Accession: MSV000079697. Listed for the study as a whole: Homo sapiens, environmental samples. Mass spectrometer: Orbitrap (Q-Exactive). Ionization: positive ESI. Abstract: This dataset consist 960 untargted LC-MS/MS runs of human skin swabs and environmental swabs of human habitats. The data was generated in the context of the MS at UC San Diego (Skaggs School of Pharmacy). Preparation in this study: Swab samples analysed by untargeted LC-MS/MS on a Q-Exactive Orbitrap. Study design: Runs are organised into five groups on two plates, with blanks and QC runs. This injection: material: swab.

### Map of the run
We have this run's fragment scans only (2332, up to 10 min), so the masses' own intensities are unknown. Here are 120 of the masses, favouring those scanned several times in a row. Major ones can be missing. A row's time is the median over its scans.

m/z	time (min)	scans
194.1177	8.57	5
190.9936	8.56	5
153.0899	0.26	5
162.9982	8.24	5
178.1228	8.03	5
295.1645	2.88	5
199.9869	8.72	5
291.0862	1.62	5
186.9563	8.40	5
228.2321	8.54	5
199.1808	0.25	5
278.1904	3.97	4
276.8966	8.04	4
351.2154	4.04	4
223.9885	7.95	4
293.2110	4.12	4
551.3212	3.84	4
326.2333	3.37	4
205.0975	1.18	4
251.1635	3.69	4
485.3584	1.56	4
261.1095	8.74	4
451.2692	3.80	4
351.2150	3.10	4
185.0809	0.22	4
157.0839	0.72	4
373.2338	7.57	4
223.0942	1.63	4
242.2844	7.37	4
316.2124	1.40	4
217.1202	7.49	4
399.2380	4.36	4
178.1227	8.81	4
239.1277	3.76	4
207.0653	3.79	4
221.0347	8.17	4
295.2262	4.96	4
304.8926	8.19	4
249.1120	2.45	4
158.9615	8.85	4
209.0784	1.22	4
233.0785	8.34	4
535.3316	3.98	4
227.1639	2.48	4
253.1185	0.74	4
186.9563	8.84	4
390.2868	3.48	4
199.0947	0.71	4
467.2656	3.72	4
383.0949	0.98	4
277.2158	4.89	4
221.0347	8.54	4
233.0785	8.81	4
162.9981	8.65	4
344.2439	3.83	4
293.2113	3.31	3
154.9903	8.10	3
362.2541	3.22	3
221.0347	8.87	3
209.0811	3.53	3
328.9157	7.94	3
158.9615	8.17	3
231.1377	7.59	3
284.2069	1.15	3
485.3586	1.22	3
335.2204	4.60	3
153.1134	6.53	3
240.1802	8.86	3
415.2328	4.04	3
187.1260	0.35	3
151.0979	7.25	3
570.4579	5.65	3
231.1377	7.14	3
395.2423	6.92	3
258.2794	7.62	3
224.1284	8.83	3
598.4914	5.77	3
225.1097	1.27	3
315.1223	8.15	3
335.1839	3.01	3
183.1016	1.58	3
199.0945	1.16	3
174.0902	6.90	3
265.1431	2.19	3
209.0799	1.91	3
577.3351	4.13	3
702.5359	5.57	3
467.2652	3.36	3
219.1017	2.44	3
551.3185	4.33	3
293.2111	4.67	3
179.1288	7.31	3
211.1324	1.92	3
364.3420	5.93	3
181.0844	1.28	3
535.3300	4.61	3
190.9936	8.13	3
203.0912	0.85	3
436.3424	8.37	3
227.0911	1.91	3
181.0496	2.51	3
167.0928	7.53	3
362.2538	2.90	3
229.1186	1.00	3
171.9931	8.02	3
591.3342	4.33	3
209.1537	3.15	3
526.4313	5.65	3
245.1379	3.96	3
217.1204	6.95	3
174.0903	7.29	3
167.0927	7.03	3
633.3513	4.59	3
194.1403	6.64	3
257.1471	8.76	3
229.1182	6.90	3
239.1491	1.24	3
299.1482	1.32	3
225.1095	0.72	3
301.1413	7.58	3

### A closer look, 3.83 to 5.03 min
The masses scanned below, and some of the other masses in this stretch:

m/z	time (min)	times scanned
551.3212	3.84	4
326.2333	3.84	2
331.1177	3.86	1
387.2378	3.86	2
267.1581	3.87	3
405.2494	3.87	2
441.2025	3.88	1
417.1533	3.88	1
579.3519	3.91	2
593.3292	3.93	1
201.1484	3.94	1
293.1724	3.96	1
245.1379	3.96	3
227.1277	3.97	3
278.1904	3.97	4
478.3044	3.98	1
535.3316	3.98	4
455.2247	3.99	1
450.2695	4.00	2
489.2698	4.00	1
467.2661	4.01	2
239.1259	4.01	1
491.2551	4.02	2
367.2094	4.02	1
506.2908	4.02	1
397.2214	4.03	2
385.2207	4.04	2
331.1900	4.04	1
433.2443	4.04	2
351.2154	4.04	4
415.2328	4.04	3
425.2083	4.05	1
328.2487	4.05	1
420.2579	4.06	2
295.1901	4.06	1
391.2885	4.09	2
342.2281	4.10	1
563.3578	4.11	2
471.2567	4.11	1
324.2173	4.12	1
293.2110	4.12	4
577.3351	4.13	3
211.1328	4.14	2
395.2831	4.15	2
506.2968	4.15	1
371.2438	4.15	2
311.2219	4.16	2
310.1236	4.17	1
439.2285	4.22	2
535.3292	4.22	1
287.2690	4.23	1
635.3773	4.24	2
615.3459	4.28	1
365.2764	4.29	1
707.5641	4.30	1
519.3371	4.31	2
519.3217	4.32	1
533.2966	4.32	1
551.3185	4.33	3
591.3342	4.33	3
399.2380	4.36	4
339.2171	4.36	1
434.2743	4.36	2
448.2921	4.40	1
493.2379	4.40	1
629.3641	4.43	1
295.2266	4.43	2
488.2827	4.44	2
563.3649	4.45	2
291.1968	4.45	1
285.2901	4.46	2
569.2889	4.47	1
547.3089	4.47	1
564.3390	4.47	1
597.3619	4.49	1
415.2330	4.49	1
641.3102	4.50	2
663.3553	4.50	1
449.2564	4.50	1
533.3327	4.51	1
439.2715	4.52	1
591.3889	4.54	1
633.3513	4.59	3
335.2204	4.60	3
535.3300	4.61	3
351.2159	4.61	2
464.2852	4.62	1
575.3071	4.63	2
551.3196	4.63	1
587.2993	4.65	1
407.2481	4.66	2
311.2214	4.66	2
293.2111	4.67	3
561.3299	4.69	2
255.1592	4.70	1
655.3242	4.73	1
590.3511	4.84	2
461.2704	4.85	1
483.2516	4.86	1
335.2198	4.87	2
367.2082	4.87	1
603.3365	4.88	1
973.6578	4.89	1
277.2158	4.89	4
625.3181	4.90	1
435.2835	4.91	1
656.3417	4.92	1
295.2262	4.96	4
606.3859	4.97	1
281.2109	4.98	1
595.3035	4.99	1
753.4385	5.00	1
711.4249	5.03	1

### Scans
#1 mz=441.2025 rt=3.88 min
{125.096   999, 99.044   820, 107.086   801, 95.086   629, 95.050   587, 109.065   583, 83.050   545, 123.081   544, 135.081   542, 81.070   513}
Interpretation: Tentative formulas, best first: C24H29N2O6+, score 0.58; C22H34O7P+, score 0.21. If right, neutral C24H28N2O6, [M+H]+. Assuming C24H29N2O6+: peaks explained: 109.065 C7H9O+, 107.086 C8H11+, 99.044 C5H7O2+, 95.086 C7H11+, 95.050 C6H7O+, 83.050 C5H7O+, 81.070 C6H9+.

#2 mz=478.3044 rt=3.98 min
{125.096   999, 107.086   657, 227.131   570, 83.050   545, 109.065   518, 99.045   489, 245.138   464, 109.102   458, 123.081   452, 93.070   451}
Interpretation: Tentative composition C23H44NO9+. (p = 0.58).
Peaks:
245.138 C12H21O5+
227.131 C15H17NO+•
109.102 C8H13+
109.065 C7H9O+
107.086 C8H11+
99.045 C5H7O2+
93.070 C7H9+
83.050 C5H7O+

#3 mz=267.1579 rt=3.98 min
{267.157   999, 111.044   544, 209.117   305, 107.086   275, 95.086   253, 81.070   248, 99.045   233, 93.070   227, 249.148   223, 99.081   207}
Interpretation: Neutral losses: H2O to 249.148. Tentative formulas, best first: C15H23O4+, score 0.83. Assuming C15H23O4+: peaks explained: 249.148 C15H21O3+, 209.117 C12H17O3+, 111.044 C6H7O2+, 107.086 C8H11+, 99.081 C6H11O+, 99.045 C5H7O2+, 95.086 C7H11+, 93.070 C7H9+, 81.070 C6H9+. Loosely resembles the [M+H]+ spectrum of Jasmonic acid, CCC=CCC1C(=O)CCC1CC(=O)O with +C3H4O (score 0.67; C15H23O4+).

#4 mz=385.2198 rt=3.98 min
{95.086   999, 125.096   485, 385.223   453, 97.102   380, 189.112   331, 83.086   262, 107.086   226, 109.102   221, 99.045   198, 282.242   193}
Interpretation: Tentative composition C20H33O7+. Another ion of the same compound would help confirm this. (p = 0.74).
Peaks:
385.223 precursor
189.112 C9H17O4+
109.102 C8H13+
107.086 C8H11+
99.045 C5H7O2+
97.102 C7H13+
95.086 C7H11+
83.086 C6H11+

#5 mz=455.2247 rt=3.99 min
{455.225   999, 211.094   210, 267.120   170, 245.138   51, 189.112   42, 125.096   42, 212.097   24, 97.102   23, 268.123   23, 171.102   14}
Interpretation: Tentative composition C21H36NaO9+.
Peaks:
455.225 precursor
267.120 C12H20NaO5+
245.138 C12H21O5+
211.094 C9H16NaO4+
189.112 C9H17O4+
171.102 C9H15O3+
97.102 C7H13+

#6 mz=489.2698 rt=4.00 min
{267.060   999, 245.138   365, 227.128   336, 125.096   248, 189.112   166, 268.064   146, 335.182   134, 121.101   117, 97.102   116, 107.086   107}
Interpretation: Ion formula C24H41O10+; adduct and structure open. (p = 0.98).
Peaks:
245.138 C12H21O5+
227.128 C12H19O4+
189.112 C9H17O4+
121.101 C9H13+
107.086 C8H11+
97.102 C7H13+

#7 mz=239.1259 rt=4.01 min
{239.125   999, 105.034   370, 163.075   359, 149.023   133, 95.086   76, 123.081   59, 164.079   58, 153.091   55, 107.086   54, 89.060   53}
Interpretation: Ion C11H20NaO4+, likely [M+Na]+ of C11H20O4; structure open. Another ion of the same compound would help confirm this. (p = 0.93).
Peaks:
239.125 precursor
153.091 C9H13O2+
107.086 C8H11+
105.034 C7H5O+
95.086 C7H11+
89.060 C4H9O2+

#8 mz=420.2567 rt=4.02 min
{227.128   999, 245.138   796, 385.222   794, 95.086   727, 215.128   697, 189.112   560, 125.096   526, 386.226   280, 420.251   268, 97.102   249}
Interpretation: Tentative composition C20H38NO8+.
Peaks:
385.222 C20H33O7+
245.138 C12H21O5+
227.128 C12H19O4+
215.128 C11H19O4+
189.112 C9H17O4+
97.102 C7H13+
95.086 C7H11+

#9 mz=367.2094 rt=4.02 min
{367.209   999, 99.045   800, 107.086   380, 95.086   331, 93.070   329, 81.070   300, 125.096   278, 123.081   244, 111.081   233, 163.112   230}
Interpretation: By mass alone: 111.081 C7H11O+, 107.086 C8H11+, 99.045 C5H7O2+, 95.086 C7H11+, 93.070 C7H9+, 81.070 C6H9+. Tentative formulas, best first: C18H32NaO6+, score 0.23. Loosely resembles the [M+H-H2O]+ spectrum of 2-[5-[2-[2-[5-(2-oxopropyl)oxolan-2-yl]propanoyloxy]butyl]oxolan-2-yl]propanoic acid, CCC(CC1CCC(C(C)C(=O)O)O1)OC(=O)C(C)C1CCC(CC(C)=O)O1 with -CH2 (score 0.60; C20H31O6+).

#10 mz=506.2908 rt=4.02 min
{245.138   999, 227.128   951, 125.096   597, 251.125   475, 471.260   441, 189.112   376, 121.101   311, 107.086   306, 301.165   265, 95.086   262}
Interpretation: By mass alone: 121.101 C9H13+, 107.086 C8H11+, 95.086 C7H11+.

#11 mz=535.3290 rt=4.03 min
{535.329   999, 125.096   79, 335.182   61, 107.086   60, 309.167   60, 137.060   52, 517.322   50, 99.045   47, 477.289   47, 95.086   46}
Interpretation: Level 4: C26H40F2N8O2 | [M+H]+.
Peaks:
535.329 precursor
517.322 C26H39F2N8O+
477.289 C23H35F2N8O+
137.060 C8H9O2+
99.045 C5H7O2+
95.086 C7H11+

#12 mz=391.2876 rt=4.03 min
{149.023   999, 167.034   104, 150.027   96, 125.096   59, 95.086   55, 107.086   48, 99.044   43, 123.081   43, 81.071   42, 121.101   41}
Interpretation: By mass alone: 95.086 C7H11+. Tentative formulas, best first: C21H43O4S+, score 0.32.

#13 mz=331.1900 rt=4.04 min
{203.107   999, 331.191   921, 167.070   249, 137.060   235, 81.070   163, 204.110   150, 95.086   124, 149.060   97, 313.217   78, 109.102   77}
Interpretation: [M+H]+ of C20H26O4; a weak lead is 15-Hydroxy-7-oxodehydroabietic acid, CC(C)(O)c1ccc2c(c1)C(=O)CC1C(C)(C(=O)O)CCCC21C or something close to it. (p = 0.54).
Peaks:
331.191 precursor
203.107 C13H15O2+
167.070 C9H11O3+
149.060 C9H9O2+
137.060 C8H9O2+
109.102 C8H13+
95.086 C7H11+
81.070 C6H9+
Chance of each structure for C20H26O4 [M+H]+:
15-Hydroxy-7-oxodehydroabietic acid, CC(C)(O)c1ccc2c(c1)C(=O)CC1C(C)(C(=O)O)CCCC21C: 0.20
other: 0.80

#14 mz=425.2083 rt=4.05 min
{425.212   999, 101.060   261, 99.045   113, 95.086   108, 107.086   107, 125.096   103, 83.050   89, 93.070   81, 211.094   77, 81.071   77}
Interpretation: By mass alone: 107.086 C8H11+, 101.060 C5H9O2+, 99.045 C5H7O2+, 95.086 C7H11+, 93.070 C7H9+, 83.050 C5H7O+, 81.071 C6H9+.

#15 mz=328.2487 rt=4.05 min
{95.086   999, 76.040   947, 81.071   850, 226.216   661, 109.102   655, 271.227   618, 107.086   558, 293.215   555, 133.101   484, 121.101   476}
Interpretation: Ion formula C18H34NO4+; adduct and structure open. (p = 1.00). Class: Carboxylic acids and derivatives.
Peaks:
271.227 C16H31O3+
226.216 C14H28NO+
133.101 C10H13+
121.101 C9H13+
109.102 C8H13+
107.086 C8H11+
95.086 C7H11+
81.071 C6H9+
76.040 C2H6NO2+

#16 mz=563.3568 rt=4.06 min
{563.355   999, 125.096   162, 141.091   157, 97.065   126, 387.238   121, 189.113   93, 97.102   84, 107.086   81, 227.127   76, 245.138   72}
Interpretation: Tentative composition C30H52NaO8+. Another ion of the same compound would help confirm this. (p = 0.85).
Peaks:
563.355 precursor
227.127 C12H19O4+
189.113 C9H17O4+
141.091 C8H13O2+
107.086 C8H11+
97.102 C7H13+
97.065 C6H9O+

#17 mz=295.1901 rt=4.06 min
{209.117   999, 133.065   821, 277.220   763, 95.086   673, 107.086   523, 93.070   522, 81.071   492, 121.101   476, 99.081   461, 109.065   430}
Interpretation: Ion C17H27O4+, likely [M+H]+ of C17H26O4; structure open. (p = 0.84).
Peaks:
209.117 C12H17O3+
133.065 C9H9O+
121.101 C9H13+
109.065 C7H9O+
107.086 C8H11+
99.081 C6H11O+
95.086 C7H11+
93.070 C7H9+
81.071 C6H9+

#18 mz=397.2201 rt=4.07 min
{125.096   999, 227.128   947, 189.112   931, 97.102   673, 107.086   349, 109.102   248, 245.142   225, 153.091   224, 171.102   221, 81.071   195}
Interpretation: By mass alone: 109.102 C8H13+, 107.086 C8H11+, 97.102 C7H13+, 81.071 C6H9+. Tentative formulas, best first: C21H33O7+, score 0.13.

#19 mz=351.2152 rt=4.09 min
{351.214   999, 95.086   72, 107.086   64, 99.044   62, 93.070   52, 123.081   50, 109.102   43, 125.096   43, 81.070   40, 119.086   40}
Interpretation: By mass alone: 119.086 C9H11+, 109.102 C8H13+, 107.086 C8H11+, 99.044 C5H7O2+, 95.086 C7H11+, 93.070 C7H9+, 81.070 C6H9+. Tentative formulas, best first: C20H31O5+, score 0.44.

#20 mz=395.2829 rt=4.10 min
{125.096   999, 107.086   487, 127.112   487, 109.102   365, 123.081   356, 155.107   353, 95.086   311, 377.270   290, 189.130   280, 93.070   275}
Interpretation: By mass alone: 109.102 C8H13+, 107.086 C8H11+, 95.086 C7H11+, 93.070 C7H9+. Tentative formulas, best first: C20H43O5S+, score 0.13.

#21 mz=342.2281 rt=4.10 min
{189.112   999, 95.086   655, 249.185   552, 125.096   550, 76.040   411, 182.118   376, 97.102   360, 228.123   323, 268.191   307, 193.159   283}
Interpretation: A weak lead: FA 16:2;O2 amide of glycine, C18H31NO5, [M+H]+. (p = 0.55).
Peaks:
268.191 C15H26NO3+
249.185 C16H25O2+
228.123 C11H18NO4+
193.159 C13H21O+
189.112 C9H17O4+
182.118 C10H16NO2+
97.102 C7H13+
95.086 C7H11+
76.040 C2H6NO2+

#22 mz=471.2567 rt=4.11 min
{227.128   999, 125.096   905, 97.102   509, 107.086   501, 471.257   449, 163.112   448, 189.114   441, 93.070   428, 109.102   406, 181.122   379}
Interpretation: Tentative composition C24H39O9+. (p = 0.88).
Peaks:
471.257 precursor
227.128 C12H19O4+
181.122 C11H17O2+
163.112 C11H15O+
109.102 C8H13+
107.086 C8H11+
97.102 C7H13+
93.070 C7H9+

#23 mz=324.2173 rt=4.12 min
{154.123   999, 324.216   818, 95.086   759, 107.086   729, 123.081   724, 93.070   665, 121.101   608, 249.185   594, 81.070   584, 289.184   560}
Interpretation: Elutes with scan 21, and the two masses fit one molecule, C18H31NO5, as [M+H]+ there and [M+H-H2O]+ here. Going by this scan only: A weak lead: FA 16:3;O amide of glycine, C18H29NO4, [M+H]+. A better scan would help confirm this. (p = 0.63).
Peaks:
324.216 precursor
249.185 C16H25O2+
154.123 C9H16NO+
121.101 C9H13+
107.086 C8H11+
95.086 C7H11+
93.070 C7H9+
81.070 C6H9+

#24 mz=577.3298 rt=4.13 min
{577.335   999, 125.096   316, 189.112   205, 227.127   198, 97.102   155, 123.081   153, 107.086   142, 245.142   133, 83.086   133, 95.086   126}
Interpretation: By mass alone: 107.086 C8H11+, 97.102 C7H13+, 95.086 C7H11+, 83.086 C6H11+. Tentative formulas, best first: C31H49N2O6S+, score 0.16.

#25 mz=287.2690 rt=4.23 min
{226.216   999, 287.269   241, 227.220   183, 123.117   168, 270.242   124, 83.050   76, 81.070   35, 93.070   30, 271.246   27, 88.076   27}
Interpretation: Ion C16H35N2O2+, likely [M+H]+ of C16H34N2O2; structure open. (p = 0.99).
Peaks:
287.269 precursor
270.242 C16H32NO2+
226.216 C14H28NO+
123.117 C9H15+
83.050 C5H7O+
Chance of each structure for C16H34N2O2 [M+H]+:
N-[2-(2-hydroxyethylamino)ethyl]dodecanamide, CCCCCCCCCCCC(=O)NCCNCCO: 0.24
other: 0.76

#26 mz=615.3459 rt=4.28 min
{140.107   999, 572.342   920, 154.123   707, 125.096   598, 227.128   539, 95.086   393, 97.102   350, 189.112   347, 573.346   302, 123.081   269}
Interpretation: Tentative composition C30H51N2O11+. (p = 0.59).
Peaks:
572.342 C29H50NO10+
227.128 C12H19O4+
189.112 C9H17O4+
154.123 C9H16NO+
140.107 C8H14NO+
97.102 C7H13+
95.086 C7H11+

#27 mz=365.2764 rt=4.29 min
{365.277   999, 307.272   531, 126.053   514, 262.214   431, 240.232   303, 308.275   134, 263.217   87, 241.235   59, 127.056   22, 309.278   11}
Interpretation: [M+Na]+ of C19H38N2O3: Lauramidopropyl betaine, CCCCCCCCCCCC(=O)NCCC[N+](C)(C)CC(=O)[O-], or an isomer much like it. (p = 0.93). Class: Carboxylic acids and derivatives.
Peaks:
365.277 precursor
307.272 C17H36N2NaO+
262.214 C15H29NNaO+
240.232 C15H30NO+
126.053 C4H9NNaO2+

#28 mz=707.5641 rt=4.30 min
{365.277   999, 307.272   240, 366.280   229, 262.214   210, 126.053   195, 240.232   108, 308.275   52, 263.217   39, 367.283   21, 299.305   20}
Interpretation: Comes out with scan 27, and together they fit one molecule, C19H38N2O3, as [M+Na]+ there and [2M+Na]+ here. That would make the ion C38H76N4NaO6+.
Peaks:
240.232 C15H30NO+
126.053 C4H9NNaO2+

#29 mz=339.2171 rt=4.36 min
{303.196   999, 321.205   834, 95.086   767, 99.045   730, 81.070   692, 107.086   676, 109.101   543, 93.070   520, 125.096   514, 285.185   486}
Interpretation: Ion C19H31O5+, likely [M+H]+ of C19H30O5; structure open. (p = 0.84).
Peaks:
321.205 C19H29O4+
303.196 C19H27O3+
285.185 C19H25O2+
109.101 C8H13+
107.086 C8H11+
99.045 C5H7O2+
95.086 C7H11+
93.070 C7H9+
81.070 C6H9+

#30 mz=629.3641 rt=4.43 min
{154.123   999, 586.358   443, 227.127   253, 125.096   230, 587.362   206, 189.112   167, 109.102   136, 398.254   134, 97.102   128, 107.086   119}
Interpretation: Ion C31H53N2O11+, likely [M+H]+ of C31H52N2O11; structure open. A better scan would help confirm this. (p = 0.75).
Peaks:
586.358 C30H52NO10+
398.254 C21H36NO6+
227.127 C12H19O4+
189.112 C9H17O4+
154.123 C9H16NO+
109.102 C8H13+
107.086 C8H11+
97.102 C7H13+

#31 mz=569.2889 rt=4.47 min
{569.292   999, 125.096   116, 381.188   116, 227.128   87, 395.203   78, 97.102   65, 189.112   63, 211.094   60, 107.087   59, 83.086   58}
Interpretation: By mass alone: 97.102 C7H13+, 83.086 C6H11+.

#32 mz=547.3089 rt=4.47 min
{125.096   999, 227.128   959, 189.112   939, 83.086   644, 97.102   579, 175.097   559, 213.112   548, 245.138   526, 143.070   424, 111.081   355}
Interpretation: Tentative composition C27H47O11+.
Peaks:
245.138 C12H21O5+
227.128 C12H19O4+
213.112 C11H17O4+
189.112 C9H17O4+
175.097 C8H15O4+
143.070 C7H11O3+
111.081 C7H11O+
97.102 C7H13+
83.086 C6H11+

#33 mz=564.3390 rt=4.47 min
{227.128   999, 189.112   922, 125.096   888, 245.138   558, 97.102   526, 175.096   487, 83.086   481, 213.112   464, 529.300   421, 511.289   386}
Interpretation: Tentative composition C27H50NO11+.
Peaks:
529.300 C27H45O10+
511.289 C27H43O9+
245.138 C12H21O5+
227.128 C12H19O4+
213.112 C11H17O4+
189.112 C9H17O4+
175.096 C8H15O4+
97.102 C7H13+
83.086 C6H11+

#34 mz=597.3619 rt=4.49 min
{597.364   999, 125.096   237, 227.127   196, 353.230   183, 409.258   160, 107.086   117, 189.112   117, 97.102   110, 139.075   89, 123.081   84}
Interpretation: By mass alone: 107.086 C8H11+, 97.102 C7H13+.

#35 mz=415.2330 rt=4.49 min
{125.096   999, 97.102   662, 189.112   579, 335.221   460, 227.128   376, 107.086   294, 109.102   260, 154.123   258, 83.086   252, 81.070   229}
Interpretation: Ion formula C21H35O8+; adduct and structure open. A better scan would help confirm this. (p = 0.92).
Peaks:
335.221 C20H31O4+
227.128 C12H19O4+
189.112 C9H17O4+
109.102 C8H13+
107.086 C8H11+
97.102 C7H13+
83.086 C6H11+
81.070 C6H9+

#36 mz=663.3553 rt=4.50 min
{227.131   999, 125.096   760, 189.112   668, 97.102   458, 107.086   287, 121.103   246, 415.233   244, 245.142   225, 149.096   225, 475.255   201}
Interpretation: Ion C32H55O14+, likely [M+H]+ of C32H54O14; structure open. (p = 0.89).
Peaks:
475.255 C23H39O10+
415.233 C21H35O8+
189.112 C9H17O4+
149.096 C10H13O+
107.086 C8H11+
97.102 C7H13+

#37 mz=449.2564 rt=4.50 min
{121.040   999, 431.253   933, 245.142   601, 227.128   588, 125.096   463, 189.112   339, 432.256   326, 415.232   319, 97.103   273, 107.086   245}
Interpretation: Tentative composition C20H42NaO7S+. The call may need more than this one scan.

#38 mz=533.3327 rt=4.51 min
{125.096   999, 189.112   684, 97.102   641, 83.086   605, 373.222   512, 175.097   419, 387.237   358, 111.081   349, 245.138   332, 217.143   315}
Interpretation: Tentative composition C27H49O10+.
Peaks:
387.237 C20H35O7+
373.222 C19H33O7+
245.138 C12H21O5+
217.143 C11H21O4+
189.112 C9H17O4+
175.097 C8H15O4+
111.081 C7H11O+
97.102 C7H13+
83.086 C6H11+

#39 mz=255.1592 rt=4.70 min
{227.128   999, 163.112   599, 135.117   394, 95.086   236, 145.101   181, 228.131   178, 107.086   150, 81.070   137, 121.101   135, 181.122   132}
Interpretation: Ion C14H23O4+, likely [M+H]+ of C14H22O4; structure open. A better scan would help confirm this. (p = 0.93).
Peaks:
227.128 C12H19O4+
181.122 C11H17O2+
163.112 C11H15O+
145.101 C11H13+
135.117 C10H15+
121.101 C9H13+
107.086 C8H11+
95.086 C7H11+
81.070 C6H9+

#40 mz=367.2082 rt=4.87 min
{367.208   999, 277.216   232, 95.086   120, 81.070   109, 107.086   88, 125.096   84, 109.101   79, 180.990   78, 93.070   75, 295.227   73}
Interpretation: Ion C18H32NaO6+, likely [M+Na]+ of C18H32O6; structure open. A better scan would help confirm this. (p = 0.75).
Peaks:
367.208 precursor
109.101 C8H13+
107.086 C8H11+
95.086 C7H11+
93.070 C7H9+
81.070 C6H9+

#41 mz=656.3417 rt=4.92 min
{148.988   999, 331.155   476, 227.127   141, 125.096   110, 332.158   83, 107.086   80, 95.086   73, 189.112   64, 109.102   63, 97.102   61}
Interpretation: By mass alone: 109.102 C8H13+, 107.086 C8H11+, 97.102 C7H13+, 95.086 C7H11+. Tentative formulas, best first: C29H55NO13P+, score 0.13.

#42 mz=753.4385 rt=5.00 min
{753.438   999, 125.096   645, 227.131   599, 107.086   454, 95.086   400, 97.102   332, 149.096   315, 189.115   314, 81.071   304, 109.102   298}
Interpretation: Tentative composition C38H66NaO13+. Another ion of the same compound would help confirm this. (p = 0.70).
Peaks:
753.438 precursor
149.096 C10H13O+
109.102 C8H13+
107.086 C8H11+
97.102 C7H13+
95.086 C7H11+
81.071 C6H9+

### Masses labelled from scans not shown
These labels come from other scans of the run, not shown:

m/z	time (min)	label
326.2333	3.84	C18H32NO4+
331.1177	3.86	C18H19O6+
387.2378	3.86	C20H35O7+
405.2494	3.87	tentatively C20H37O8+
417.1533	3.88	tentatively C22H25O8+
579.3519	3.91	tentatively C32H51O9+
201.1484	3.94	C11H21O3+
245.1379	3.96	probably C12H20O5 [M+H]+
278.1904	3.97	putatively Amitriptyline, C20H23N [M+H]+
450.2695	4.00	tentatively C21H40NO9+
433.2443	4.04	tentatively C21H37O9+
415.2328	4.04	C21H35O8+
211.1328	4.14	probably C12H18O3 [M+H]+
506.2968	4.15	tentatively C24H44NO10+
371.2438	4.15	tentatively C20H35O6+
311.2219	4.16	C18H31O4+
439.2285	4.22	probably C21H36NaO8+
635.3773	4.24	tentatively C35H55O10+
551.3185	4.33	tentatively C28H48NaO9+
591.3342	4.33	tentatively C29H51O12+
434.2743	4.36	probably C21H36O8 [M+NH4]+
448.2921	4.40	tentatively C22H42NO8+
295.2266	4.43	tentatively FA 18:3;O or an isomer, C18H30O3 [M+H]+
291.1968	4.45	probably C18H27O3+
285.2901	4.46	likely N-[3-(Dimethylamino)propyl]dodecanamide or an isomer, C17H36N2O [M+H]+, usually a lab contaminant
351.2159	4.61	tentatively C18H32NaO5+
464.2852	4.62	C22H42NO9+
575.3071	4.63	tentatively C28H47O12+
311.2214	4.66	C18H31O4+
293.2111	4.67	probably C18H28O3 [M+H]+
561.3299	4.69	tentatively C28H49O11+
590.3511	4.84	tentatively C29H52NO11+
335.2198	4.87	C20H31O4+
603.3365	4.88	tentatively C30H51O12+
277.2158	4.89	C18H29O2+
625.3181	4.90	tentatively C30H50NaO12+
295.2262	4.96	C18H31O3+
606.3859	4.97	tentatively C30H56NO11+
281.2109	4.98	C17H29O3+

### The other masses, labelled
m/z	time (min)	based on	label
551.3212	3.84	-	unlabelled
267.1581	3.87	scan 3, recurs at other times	unlabelled (perhaps background, or a peak's tail)
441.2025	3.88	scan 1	unlabelled
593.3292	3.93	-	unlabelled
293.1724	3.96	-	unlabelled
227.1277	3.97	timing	probably [M+H-H2O]+ of the molecule that gives 245.1379 (C12H20O5)
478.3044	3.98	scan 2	tentatively C23H44NO9+
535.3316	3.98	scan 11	probably C26H40F2N8O2 [M+H]+
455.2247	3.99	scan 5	tentatively C21H36NaO9+
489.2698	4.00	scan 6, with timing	probably [2M+H]+ of the molecule that gives 245.1379 (C12H20O5)
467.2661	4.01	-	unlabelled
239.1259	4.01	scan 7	probably C11H20O4 [M+Na]+
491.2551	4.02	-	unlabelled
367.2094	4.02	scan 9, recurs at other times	unlabelled (perhaps background, or a peak's tail)
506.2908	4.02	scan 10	unlabelled
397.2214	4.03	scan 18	unlabelled
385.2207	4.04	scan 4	tentatively C20H33O7+
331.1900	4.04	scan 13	tentatively 15-Hydroxy-7-oxodehydroabietic acid or an isomer, C20H26O4 [M+H]+
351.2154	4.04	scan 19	unlabelled
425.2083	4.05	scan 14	unlabelled
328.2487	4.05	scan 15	C18H34NO4+
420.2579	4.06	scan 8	tentatively C20H38NO8+
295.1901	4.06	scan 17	probably C17H26O4 [M+H]+
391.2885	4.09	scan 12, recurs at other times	unlabelled (perhaps background, or a peak's tail)
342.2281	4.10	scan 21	tentatively FA 16:2;O2 amide of glycine, C18H31NO5 [M+H]+
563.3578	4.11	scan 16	tentatively C30H52NaO8+
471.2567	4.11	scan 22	tentatively C24H39O9+
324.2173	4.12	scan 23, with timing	tentatively FA 16:3;O amide of glycine, C18H29NO4 [M+H]+, though it may just be [M+H-H2O]+ of the molecule that gives 342.2281 (tentatively FA 16:2;O2 amide of glycine)
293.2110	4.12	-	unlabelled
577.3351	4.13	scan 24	unlabelled
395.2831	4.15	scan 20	unlabelled
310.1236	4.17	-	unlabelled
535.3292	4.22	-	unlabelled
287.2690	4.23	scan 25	probably C16H34N2O2 [M+H]+
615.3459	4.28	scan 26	tentatively C30H51N2O11+
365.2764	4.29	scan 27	Lauramidopropyl betaine or an isomer, C19H38N2O3 [M+Na]+, usually a lab contaminant
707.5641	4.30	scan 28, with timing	probably [2M+Na]+ of the molecule that gives 365.2764 (Lauramidopropyl betaine or an isomer), usually a lab contaminant
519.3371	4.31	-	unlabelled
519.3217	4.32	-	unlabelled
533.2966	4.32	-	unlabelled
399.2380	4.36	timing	probably [M+H-H2O]+ of the molecule that gives 434.2743 (C21H36O8)
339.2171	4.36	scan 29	probably C19H30O5 [M+H]+
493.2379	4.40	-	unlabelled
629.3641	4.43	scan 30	probably C31H52N2O11 [M+H]+
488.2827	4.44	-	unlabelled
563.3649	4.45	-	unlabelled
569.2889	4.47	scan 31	unlabelled
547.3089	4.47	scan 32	tentatively C27H47O11+
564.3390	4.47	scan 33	tentatively C27H50NO11+
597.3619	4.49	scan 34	unlabelled
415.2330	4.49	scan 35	probably C21H35O8+
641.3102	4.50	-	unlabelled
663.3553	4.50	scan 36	probably C32H54O14 [M+H]+
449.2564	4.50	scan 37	tentatively C20H42NaO7S+
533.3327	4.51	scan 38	tentatively C27H49O10+
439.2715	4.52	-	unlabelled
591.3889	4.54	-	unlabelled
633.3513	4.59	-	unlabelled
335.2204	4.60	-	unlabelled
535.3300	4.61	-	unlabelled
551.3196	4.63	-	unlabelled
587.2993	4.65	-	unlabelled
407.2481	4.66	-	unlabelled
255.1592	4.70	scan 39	probably C14H22O4 [M+H]+
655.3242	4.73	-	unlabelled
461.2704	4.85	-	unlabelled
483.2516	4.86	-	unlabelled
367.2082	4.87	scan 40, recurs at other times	probably C18H32O6 [M+Na]+ (perhaps background, or a peak's tail)
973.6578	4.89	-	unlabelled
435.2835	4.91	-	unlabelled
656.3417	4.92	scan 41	unlabelled
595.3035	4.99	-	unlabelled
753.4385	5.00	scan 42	tentatively C38H66NaO13+
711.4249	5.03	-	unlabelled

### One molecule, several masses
- At 3.96 min, 3 masses probably come from one molecule, C12H20O5: 245.1379 [M+H]+, 227.1277 [M+H-H2O]+ and 489.2698 [2M+H]+.
- At 4.29 min, 2 masses probably come from one molecule, Lauramidopropyl betaine or an isomer (C19H38N2O3), usually a lab contaminant: 365.2764 [M+Na]+ and 707.5641 [2M+Na]+.
- At 4.36 min, 2 masses probably come from one molecule, C21H36O8: 434.2743 [M+NH4]+ and 399.2380 [M+H-H2O]+.